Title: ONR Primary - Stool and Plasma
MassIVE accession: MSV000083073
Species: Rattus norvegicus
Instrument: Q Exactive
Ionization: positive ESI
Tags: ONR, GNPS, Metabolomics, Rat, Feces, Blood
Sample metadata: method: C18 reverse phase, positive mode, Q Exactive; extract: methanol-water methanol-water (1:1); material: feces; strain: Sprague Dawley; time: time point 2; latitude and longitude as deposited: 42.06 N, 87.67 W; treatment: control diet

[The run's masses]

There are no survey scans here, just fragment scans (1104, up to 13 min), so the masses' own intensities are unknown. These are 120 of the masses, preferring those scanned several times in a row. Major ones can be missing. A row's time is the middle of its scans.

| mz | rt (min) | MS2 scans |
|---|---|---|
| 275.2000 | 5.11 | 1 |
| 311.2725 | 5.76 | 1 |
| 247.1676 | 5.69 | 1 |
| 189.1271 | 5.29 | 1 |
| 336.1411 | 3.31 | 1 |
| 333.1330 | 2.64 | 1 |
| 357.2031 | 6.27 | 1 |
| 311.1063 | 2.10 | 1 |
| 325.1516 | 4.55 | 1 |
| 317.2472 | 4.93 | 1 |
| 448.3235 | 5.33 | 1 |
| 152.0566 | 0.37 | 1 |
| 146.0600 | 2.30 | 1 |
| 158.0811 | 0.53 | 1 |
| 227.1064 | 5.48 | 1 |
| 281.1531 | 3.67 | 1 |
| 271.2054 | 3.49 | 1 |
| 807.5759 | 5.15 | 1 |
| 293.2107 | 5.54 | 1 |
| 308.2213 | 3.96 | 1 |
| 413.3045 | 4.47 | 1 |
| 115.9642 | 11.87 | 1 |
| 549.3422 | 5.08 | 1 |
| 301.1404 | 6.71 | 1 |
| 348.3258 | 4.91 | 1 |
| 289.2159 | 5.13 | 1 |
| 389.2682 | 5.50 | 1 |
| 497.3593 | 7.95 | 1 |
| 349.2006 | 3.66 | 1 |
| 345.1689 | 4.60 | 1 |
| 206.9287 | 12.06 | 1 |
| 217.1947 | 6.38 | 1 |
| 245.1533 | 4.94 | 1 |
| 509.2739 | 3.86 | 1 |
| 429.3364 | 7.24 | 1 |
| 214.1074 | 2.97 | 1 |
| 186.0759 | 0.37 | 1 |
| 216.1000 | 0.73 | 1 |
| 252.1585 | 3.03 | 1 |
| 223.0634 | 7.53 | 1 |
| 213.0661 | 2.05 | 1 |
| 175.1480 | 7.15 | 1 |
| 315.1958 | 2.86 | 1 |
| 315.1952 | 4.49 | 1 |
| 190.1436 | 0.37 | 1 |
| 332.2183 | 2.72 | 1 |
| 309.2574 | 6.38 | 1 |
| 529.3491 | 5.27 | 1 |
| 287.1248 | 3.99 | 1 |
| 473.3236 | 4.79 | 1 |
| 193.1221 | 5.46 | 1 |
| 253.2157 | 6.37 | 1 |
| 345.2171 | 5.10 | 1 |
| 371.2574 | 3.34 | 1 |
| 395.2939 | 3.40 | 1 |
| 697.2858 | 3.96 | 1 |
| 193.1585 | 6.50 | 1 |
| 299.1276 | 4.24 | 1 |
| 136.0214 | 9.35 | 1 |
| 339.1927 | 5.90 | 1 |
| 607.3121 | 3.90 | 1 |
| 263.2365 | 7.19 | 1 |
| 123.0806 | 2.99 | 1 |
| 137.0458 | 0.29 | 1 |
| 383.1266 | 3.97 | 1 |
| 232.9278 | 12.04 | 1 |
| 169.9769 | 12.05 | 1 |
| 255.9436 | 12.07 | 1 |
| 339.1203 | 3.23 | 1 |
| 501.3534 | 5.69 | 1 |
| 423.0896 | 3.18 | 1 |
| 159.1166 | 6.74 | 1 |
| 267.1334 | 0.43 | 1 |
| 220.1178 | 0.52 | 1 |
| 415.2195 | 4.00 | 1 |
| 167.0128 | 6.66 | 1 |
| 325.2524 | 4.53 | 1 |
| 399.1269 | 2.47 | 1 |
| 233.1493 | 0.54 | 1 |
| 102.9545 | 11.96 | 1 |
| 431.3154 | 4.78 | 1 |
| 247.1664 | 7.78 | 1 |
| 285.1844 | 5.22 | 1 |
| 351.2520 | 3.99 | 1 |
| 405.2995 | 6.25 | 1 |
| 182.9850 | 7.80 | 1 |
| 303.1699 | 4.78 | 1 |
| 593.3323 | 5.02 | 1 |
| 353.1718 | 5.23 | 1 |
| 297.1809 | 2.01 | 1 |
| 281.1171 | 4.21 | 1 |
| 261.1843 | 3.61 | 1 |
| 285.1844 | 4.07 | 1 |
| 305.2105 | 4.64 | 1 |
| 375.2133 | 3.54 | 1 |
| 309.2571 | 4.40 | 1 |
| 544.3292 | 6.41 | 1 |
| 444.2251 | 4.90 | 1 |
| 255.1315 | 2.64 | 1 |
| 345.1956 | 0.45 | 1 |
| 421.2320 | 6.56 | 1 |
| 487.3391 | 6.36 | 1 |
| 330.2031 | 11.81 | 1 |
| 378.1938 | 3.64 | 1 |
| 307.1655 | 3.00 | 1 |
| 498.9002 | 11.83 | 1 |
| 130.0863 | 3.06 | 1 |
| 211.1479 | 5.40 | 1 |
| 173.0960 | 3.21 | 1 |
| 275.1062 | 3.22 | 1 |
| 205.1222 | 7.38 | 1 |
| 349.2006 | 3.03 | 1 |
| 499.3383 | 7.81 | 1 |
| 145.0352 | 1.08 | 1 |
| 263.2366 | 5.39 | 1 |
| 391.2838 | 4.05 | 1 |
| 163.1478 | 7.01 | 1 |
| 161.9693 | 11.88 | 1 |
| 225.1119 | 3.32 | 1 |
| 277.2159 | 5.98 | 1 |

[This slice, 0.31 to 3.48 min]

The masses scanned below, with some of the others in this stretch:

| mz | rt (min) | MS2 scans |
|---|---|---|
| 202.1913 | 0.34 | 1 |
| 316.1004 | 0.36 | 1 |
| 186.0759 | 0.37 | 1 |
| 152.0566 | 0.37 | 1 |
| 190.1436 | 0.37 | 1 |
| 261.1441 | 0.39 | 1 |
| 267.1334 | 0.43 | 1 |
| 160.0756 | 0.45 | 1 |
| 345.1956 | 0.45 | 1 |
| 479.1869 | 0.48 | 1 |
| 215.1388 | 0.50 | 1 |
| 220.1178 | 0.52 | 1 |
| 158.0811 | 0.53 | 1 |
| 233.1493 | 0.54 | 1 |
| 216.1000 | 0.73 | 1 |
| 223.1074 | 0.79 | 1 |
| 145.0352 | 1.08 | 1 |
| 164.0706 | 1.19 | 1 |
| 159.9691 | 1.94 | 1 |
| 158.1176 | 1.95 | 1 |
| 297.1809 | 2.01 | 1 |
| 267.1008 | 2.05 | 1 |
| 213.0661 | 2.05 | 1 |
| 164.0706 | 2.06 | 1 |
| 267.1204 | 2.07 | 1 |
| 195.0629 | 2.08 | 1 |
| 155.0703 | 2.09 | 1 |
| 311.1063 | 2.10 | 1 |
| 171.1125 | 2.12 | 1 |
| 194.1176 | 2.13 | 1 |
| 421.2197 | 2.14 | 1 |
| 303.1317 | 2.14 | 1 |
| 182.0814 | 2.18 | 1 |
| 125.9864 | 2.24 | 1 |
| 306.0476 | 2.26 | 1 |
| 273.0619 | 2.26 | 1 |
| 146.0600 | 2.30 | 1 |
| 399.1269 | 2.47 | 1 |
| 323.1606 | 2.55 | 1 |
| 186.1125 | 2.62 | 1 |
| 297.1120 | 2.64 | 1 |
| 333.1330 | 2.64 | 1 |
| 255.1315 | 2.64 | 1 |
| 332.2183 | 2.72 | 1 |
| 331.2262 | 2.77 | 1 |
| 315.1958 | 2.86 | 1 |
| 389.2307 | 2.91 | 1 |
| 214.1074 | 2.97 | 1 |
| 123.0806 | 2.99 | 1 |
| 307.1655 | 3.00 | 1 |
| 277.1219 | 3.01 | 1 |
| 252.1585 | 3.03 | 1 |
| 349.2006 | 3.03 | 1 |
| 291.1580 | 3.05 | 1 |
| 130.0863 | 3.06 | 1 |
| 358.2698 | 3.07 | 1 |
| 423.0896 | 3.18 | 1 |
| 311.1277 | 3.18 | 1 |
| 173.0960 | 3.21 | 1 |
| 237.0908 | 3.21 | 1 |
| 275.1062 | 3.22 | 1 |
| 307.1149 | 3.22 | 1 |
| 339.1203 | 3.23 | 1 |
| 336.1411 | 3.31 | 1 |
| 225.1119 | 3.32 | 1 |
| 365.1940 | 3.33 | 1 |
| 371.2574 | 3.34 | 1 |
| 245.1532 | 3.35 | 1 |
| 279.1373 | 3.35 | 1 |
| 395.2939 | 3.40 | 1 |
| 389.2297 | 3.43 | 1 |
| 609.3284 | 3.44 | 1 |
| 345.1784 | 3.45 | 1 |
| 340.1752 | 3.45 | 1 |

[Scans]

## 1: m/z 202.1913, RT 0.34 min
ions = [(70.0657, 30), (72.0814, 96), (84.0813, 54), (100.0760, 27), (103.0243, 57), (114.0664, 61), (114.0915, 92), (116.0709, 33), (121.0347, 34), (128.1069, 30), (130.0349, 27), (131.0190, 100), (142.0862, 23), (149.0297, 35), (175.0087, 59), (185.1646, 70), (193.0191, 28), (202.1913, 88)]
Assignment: C10H24N3O+; most likely C10H23N3O as [M+H]+. No structure assigned.

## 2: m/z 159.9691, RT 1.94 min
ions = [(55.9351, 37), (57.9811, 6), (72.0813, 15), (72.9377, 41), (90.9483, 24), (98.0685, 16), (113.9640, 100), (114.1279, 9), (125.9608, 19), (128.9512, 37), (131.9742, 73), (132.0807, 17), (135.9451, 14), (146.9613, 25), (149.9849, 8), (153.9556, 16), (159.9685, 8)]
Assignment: Reads as inorganic or metal-containing ion. Estimated probability 0.80.

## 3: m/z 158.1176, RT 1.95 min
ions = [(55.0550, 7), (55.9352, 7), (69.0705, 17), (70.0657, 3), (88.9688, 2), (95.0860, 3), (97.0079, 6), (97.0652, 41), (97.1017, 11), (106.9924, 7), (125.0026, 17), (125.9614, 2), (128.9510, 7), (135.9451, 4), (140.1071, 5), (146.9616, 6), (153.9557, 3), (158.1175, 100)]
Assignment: C8H16NO2+; most likely C8H15NO2 as [M+H]+. No structure assigned. A better scan would help confirm this. Estimated probability 0.78.
Assigned peaks:
55.0550: C4H7+
69.0705: C5H9+ (C3H7NO2 lost)
70.0657: C4H8N+ (C4H8O2 lost)
95.0860: C7H11+ (CH5NO2 lost)
97.0652: C6H9O+ (C2H7NO lost)
97.1017: C7H13+ (CH3NO2 lost)
140.1071: C8H14NO+ (H2O lost)
158.1175: C8H16NO2+ precursor

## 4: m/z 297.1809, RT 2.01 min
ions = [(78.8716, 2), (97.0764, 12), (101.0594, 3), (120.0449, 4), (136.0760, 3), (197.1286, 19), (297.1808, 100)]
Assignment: Tentative composition C15H25N2O4+. Estimated probability 0.81.
Assigned peaks:
97.0764: C5H9N2+
101.0594: C5H9O2+
120.0449: C7H6NO+
136.0760: C8H10NO+
197.1286: C10H17N2O2+
297.1808: C15H25N2O4+ precursor

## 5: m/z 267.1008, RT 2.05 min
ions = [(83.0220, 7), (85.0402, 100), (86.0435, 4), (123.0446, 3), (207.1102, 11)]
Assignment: Formula candidates: C9H19N2O5S+ 0.42. Low-mass fragments fit 85.0402 C3H5N2O+.

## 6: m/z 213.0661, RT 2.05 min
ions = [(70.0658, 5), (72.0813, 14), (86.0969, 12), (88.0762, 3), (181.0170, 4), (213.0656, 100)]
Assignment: Low-mass fragments fit 88.0762 C4H10NO+, 72.0813 C4H10N+.

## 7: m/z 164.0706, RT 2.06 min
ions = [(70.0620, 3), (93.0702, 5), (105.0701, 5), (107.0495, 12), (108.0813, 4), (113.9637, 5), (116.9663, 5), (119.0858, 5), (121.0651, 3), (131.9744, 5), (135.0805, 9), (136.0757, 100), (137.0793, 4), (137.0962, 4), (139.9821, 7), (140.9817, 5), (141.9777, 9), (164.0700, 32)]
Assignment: C9H10NO2+; most likely C9H9NO2 as [M+H]+. No structure assigned. A better scan would help confirm this. Estimated probability 0.85.
Chance of each structure for C9H9NO2 [M+H]+:
6-methyl-4H-1,2-benzoxazin-3-one, Cc1ccc2c(c1)CC(=O)NO2 0.10
5-methyl-4H-1,2-benzoxazin-3-one, Cc1cccc2c1CC(=O)NO2 0.07
3,4-dihydro-2H-pyrano[3,2-c]pyridine-8-carbaldehyde, O=Cc1cncc2c1OCCC2 0.06
something else 0.77
Assigned peaks:
93.0702: C7H9+ (C2HNO2 lost)
105.0701: C8H9+ (CHNO2 lost)
107.0495: C7H7O+ (C2H3NO lost)
136.0757: C8H10NO+ (CO lost)
164.0700: C9H10NO2+ precursor

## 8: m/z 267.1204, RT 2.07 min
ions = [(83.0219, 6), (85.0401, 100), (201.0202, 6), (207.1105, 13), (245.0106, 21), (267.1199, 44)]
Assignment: Composition C12H20NaO5+; not identified further. This ion alone may not settle the call. Some main peaks are unassigned, so the spectrum may be mixed.

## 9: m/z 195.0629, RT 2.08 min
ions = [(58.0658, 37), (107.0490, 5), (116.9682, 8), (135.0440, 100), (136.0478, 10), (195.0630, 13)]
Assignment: Tentative composition C8H12NaO4+. This ion alone may not settle the call. Estimated probability 0.52.
Assigned peaks:
107.0490: C7H7O+
135.0440: C8H7O2+
195.0630: C8H12NaO4+ precursor

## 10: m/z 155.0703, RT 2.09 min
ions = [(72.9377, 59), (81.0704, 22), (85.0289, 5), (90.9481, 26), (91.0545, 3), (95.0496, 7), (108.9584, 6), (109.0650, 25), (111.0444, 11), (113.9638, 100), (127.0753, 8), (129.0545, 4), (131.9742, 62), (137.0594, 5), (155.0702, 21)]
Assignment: Composition C8H11O3+; not identified further. Some main peaks are unassigned, so the spectrum may be mixed.

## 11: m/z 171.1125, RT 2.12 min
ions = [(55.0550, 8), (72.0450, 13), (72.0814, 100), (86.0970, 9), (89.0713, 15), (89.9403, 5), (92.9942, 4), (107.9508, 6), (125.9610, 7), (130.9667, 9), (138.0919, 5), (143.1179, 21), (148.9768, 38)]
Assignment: C8H15N2O2+; most likely C8H14N2O2 as [M+H]+. No structure assigned. Estimated probability 0.71.
Chance of each structure for C8H14N2O2 [M+H]+:
2-methyl-5-propan-2-yl-2,5-dihydropyrazine-3,6-diol, CC1N=C(O)C(C(C)C)N=C1O 0.10
3-(2-methylpropyl)piperazine-2,5-dione, CC(C)CC1NC(=O)CNC1=O 0.04
something else 0.86
Assigned peaks:
55.0550: C4H7+
72.0450: C3H6NO+ (C5H9NO lost)
72.0814: C4H10N+ (C4H5NO2 lost)
86.0970: C5H12N+ (C3H3NO2 lost)
89.0713: C3H9N2O+ (C5H6O lost)
143.1179: C7H15N2O+ (CO lost)

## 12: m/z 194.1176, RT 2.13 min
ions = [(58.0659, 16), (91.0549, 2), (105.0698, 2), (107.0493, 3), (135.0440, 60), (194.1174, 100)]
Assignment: [M]+ of C11H16NO2; best candidate, uncertain: (4-carboxyphenyl)methyl-trimethylazanium, C[N+](C)(C)Cc1ccc(C(=O)O)cc1. Estimated probability 0.58.
Chance of each structure for C11H16NO2 [M]+:
(4-carboxyphenyl)methyl-trimethylazanium, C[N+](C)(C)Cc1ccc(C(=O)O)cc1 0.58
(3-carboxyphenyl)methyl-trimethylazanium, C[N+](C)(C)Cc1cccc(C(=O)O)c1 0.06
something else 0.36
Assigned peaks:
58.0659: C3H8N+
107.0493: C7H7O+ (C4H9NO lost)
135.0440: C8H7O2+ (C3H9N lost)
194.1174: C11H16NO2+ precursor

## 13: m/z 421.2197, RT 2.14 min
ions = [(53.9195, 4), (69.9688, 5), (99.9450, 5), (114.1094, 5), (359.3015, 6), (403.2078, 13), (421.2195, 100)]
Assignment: Tentative composition C21H34NaO7+. A better scan would help confirm this.

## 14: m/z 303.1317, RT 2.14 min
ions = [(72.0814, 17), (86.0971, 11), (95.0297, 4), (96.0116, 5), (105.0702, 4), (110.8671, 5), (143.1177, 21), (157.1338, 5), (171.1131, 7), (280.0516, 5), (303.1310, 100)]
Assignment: Low-mass fragments fit 171.1131 C8H15N2O2+, 157.1338 C8H17N2O+, 143.1177 C7H15N2O+, 105.0702 C8H9+.

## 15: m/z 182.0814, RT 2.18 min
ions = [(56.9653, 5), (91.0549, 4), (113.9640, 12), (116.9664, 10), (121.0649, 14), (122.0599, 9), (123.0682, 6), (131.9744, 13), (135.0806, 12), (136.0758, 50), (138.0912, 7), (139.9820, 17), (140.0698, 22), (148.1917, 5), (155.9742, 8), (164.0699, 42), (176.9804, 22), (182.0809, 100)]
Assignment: C9H12NO3+; most likely C9H11NO3 as [M+H]+. No structure assigned. Estimated probability 0.84.
Assigned peaks:
91.0549: C7H7+ (C2H5NO3 lost)
121.0649: C8H9O+ (CH3NO2 lost)
122.0599: C7H8NO+ (C2H4O2 lost)
123.0682: C7H9NO+•
136.0758: C8H10NO+ (CH2O2 lost)
138.0912: C8H12NO+ (CO2 lost)
140.0698: C7H10NO2+ (C2H2O lost)
164.0699: C9H10NO2+ (H2O lost)
182.0809: C9H12NO3+ precursor

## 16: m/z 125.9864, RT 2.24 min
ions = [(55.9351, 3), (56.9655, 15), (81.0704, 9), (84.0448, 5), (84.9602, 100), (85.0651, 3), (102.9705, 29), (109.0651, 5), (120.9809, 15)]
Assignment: Probably not a sample metabolite as such: calcium adduct ion, CaC3H4NO2+. Estimated probability 0.65.

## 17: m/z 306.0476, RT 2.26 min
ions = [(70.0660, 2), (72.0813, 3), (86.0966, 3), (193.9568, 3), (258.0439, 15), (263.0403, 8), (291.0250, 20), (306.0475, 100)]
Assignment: Mass differences fit CH4S to 258.0439. Low-mass fragments fit 86.0966 C5H12N+, 72.0813 C4H10N+. Commonly read as 86.0966 (leucine or isoleucine immonium), though other structures fit.

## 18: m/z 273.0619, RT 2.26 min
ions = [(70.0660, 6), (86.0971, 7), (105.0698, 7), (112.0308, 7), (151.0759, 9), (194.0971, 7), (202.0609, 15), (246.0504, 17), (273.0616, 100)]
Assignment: Tentative composition C12H9N4O4+. A better scan would help confirm this. Estimated probability 0.76.
Chance of each structure for C12H8N4O4 [M+H]+:
10-methyl-2,4-dioxobenzo[g]pteridine-7-carboxylic acid, Cn1c2nc(=O)[nH]c(=O)c-2nc2cc(C(=O)O)ccc21 0.07
8-methyl-2,4-dioxo-1H-benzo[g]pteridine-7-carboxylic acid, Cc1cc2nc3[nH]c(=O)[nH]c(=O)c3nc2cc1C(=O)O 0.04
7-methyl-2,4-dioxo-1H-benzo[g]pteridine-8-carboxylic acid, Cc1cc2nc3c(=O)[nH]c(=O)[nH]c3nc2cc1C(=O)O 0.03
something else 0.86
Assigned peaks:
202.0609: C10H8N3O2+ (C2HNO2 lost)
246.0504: C11H8N3O4+ (HCN lost)
273.0616: C12H9N4O4+ precursor

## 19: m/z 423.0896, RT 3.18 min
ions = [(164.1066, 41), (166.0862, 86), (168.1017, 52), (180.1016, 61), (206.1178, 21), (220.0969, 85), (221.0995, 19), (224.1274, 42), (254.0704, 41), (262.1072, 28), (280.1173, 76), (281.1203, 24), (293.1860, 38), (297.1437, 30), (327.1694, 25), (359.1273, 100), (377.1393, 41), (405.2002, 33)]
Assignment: Unknown.

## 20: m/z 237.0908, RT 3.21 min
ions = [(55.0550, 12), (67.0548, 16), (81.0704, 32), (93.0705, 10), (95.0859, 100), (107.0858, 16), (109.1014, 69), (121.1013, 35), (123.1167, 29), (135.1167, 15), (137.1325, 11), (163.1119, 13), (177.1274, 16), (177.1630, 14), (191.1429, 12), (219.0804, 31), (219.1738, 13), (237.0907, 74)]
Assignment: Composition C16H13O2+; not identified further.

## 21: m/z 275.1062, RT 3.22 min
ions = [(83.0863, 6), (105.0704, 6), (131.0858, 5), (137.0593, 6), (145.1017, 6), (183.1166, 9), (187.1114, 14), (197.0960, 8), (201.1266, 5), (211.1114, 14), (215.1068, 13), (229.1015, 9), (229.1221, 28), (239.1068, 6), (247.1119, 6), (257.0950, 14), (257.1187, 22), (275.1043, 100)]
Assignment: Probably not a sample metabolite as such: calcium adduct ion, CaC10H22N3OCl+. Estimated probability 0.53.

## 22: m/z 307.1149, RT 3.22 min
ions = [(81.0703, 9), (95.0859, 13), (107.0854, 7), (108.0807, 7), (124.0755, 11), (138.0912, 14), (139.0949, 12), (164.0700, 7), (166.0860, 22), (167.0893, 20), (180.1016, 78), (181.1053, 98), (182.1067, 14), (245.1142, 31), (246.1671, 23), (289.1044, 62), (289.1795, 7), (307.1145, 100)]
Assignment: C14H20NaO6+; most likely C14H20O6 as [M+Na]+. No structure assigned.

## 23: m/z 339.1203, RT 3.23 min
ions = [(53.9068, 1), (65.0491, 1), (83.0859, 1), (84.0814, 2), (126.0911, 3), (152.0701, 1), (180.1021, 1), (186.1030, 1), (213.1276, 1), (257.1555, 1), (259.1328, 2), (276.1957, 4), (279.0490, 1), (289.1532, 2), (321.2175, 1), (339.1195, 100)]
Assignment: Low-mass fragments fit 126.0911 C7H12NO+, 83.0859 C6H11+.

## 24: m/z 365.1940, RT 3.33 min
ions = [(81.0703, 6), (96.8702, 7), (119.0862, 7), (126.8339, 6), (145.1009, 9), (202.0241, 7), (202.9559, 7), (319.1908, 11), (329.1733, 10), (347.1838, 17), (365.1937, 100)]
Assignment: Tentative composition C18H30NaO6+. A better scan would help confirm this. Estimated probability 0.75.
Assigned peaks:
81.0703: C6H9+
119.0862: C9H11+
145.1009: C11H13+
347.1838: C18H28NaO5+ (H2O lost)
365.1937: C18H30NaO6+ precursor

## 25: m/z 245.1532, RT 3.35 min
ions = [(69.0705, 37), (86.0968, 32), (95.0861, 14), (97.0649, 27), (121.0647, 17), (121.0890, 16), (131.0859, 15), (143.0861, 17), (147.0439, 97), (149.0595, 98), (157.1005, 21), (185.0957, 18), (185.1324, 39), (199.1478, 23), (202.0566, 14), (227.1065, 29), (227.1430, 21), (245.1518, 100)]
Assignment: Mass differences fit H2O to 227.1430, CH2O2 to 199.1478, C2H4O2 to 185.1324. Low-mass fragments fit 143.0861 C11H11+, 131.0859 C10H11+, 121.0647 C8H9O+, 97.0649 C6H9O+, 95.0861 C7H11+, 86.0968 C5H12N+. Commonly read as 86.0968 (leucine or isoleucine immonium), though other structures fit.

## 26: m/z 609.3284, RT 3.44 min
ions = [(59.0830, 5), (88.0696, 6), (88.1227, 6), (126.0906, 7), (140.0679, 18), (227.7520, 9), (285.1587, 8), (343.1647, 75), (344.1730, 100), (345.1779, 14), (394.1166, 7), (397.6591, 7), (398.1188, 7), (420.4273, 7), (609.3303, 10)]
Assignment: Tentative composition C33H45N4O7+. Estimated probability 0.79. Class: Tetrapyrroles and derivatives.
Assigned peaks:
126.0906: C7H12NO+
343.1647: C19H23N2O4+
344.1730: C19H24N2O4+•
609.3303: C33H45N4O7+ precursor

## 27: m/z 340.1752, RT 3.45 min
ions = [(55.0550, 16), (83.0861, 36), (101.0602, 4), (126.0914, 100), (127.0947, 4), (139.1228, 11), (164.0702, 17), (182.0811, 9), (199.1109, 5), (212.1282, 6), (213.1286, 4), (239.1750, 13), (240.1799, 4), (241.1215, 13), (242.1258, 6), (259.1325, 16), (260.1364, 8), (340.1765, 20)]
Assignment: Tentative composition C17H26NO6+. This ion alone may not settle the call. Estimated probability 0.78.
Assigned peaks:
55.0550: C4H7+
83.0861: C6H11+
126.0914: C7H12NO+
164.0702: C9H10NO2+
182.0811: C9H12NO3+
212.1282: C11H18NO3+
213.1286: C15H17O+
259.1325: C16H19O3+
340.1765: C17H26NO6+ precursor

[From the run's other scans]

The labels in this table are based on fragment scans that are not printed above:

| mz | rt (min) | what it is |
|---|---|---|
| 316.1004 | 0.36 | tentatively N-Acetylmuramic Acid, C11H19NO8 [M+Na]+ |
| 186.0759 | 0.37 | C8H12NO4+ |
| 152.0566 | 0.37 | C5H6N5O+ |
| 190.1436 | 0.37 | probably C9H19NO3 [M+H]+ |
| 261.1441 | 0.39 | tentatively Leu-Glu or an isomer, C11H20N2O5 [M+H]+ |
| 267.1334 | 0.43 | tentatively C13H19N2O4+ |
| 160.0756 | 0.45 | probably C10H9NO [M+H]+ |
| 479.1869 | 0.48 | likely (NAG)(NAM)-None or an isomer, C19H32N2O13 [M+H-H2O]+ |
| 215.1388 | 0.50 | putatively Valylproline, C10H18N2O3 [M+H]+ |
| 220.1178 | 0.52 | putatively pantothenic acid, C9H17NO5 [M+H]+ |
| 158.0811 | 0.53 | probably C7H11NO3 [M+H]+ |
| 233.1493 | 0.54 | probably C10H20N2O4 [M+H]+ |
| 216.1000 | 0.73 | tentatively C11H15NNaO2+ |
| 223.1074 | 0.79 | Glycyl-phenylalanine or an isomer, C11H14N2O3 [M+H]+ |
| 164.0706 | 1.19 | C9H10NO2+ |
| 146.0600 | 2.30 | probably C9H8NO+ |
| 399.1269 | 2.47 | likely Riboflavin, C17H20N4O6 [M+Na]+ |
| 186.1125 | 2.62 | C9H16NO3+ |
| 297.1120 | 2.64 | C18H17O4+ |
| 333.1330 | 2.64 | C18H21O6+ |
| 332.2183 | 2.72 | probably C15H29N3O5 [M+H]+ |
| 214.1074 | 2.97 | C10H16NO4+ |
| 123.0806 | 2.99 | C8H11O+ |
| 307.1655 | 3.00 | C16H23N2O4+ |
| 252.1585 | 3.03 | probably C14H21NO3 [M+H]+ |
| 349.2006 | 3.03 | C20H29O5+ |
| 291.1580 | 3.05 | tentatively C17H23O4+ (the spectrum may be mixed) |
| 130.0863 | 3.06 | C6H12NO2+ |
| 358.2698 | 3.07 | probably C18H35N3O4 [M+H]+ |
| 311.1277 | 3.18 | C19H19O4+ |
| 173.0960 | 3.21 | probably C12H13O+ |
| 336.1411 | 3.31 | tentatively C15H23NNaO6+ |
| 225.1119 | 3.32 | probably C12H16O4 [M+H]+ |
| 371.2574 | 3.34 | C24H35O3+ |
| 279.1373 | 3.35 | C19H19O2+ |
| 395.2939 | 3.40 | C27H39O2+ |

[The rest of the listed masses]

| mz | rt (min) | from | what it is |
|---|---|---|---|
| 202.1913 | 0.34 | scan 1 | probably C10H23N3O [M+H]+ |
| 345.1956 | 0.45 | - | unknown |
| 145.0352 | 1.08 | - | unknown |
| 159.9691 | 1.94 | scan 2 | probably an inorganic or metal-containing ion |
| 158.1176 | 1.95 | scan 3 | probably C8H15NO2 [M+H]+ |
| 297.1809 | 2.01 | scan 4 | tentatively C15H25N2O4+ |
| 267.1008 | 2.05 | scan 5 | unknown |
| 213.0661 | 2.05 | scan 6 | unknown |
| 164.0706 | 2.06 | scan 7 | probably C9H9NO2 [M+H]+ |
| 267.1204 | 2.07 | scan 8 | probably C12H20NaO5+ (the spectrum may be mixed) |
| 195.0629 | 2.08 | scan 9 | tentatively C8H12NaO4+ |
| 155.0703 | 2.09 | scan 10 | probably C8H11O3+ (the spectrum may be mixed) |
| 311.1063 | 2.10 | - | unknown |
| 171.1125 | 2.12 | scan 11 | probably C8H14N2O2 [M+H]+ |
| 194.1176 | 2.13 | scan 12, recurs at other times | tentatively (4-carboxyphenyl)methyl-trimethylazanium, C11H16NO2 [M]+, usually a lab contaminant (perhaps background, or a peak's tail) |
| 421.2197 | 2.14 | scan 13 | tentatively C21H34NaO7+ |
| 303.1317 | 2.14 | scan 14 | unknown |
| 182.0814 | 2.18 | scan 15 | probably C9H11NO3 [M+H]+ |
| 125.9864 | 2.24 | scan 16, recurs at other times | probably a calcium adduct ion (perhaps background, or a peak's tail) |
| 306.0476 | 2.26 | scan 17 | unknown |
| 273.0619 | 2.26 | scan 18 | tentatively C12H9N4O4+ |
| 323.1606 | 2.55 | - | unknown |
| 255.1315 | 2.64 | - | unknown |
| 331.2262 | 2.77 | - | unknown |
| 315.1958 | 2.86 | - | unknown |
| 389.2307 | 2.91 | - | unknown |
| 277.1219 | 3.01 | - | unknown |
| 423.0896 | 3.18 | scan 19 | unknown |
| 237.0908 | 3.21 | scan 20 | probably C16H13O2+ |
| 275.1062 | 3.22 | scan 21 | probably a calcium adduct ion |
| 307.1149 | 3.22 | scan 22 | probably C14H20O6 [M+Na]+ |
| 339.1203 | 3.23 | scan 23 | unknown |
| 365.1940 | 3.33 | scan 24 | tentatively C18H30NaO6+ |
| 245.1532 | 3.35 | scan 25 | unknown |
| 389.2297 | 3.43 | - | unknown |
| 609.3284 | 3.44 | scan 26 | tentatively C33H45N4O7+ |
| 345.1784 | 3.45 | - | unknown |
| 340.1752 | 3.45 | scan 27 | tentatively C17H26NO6+ |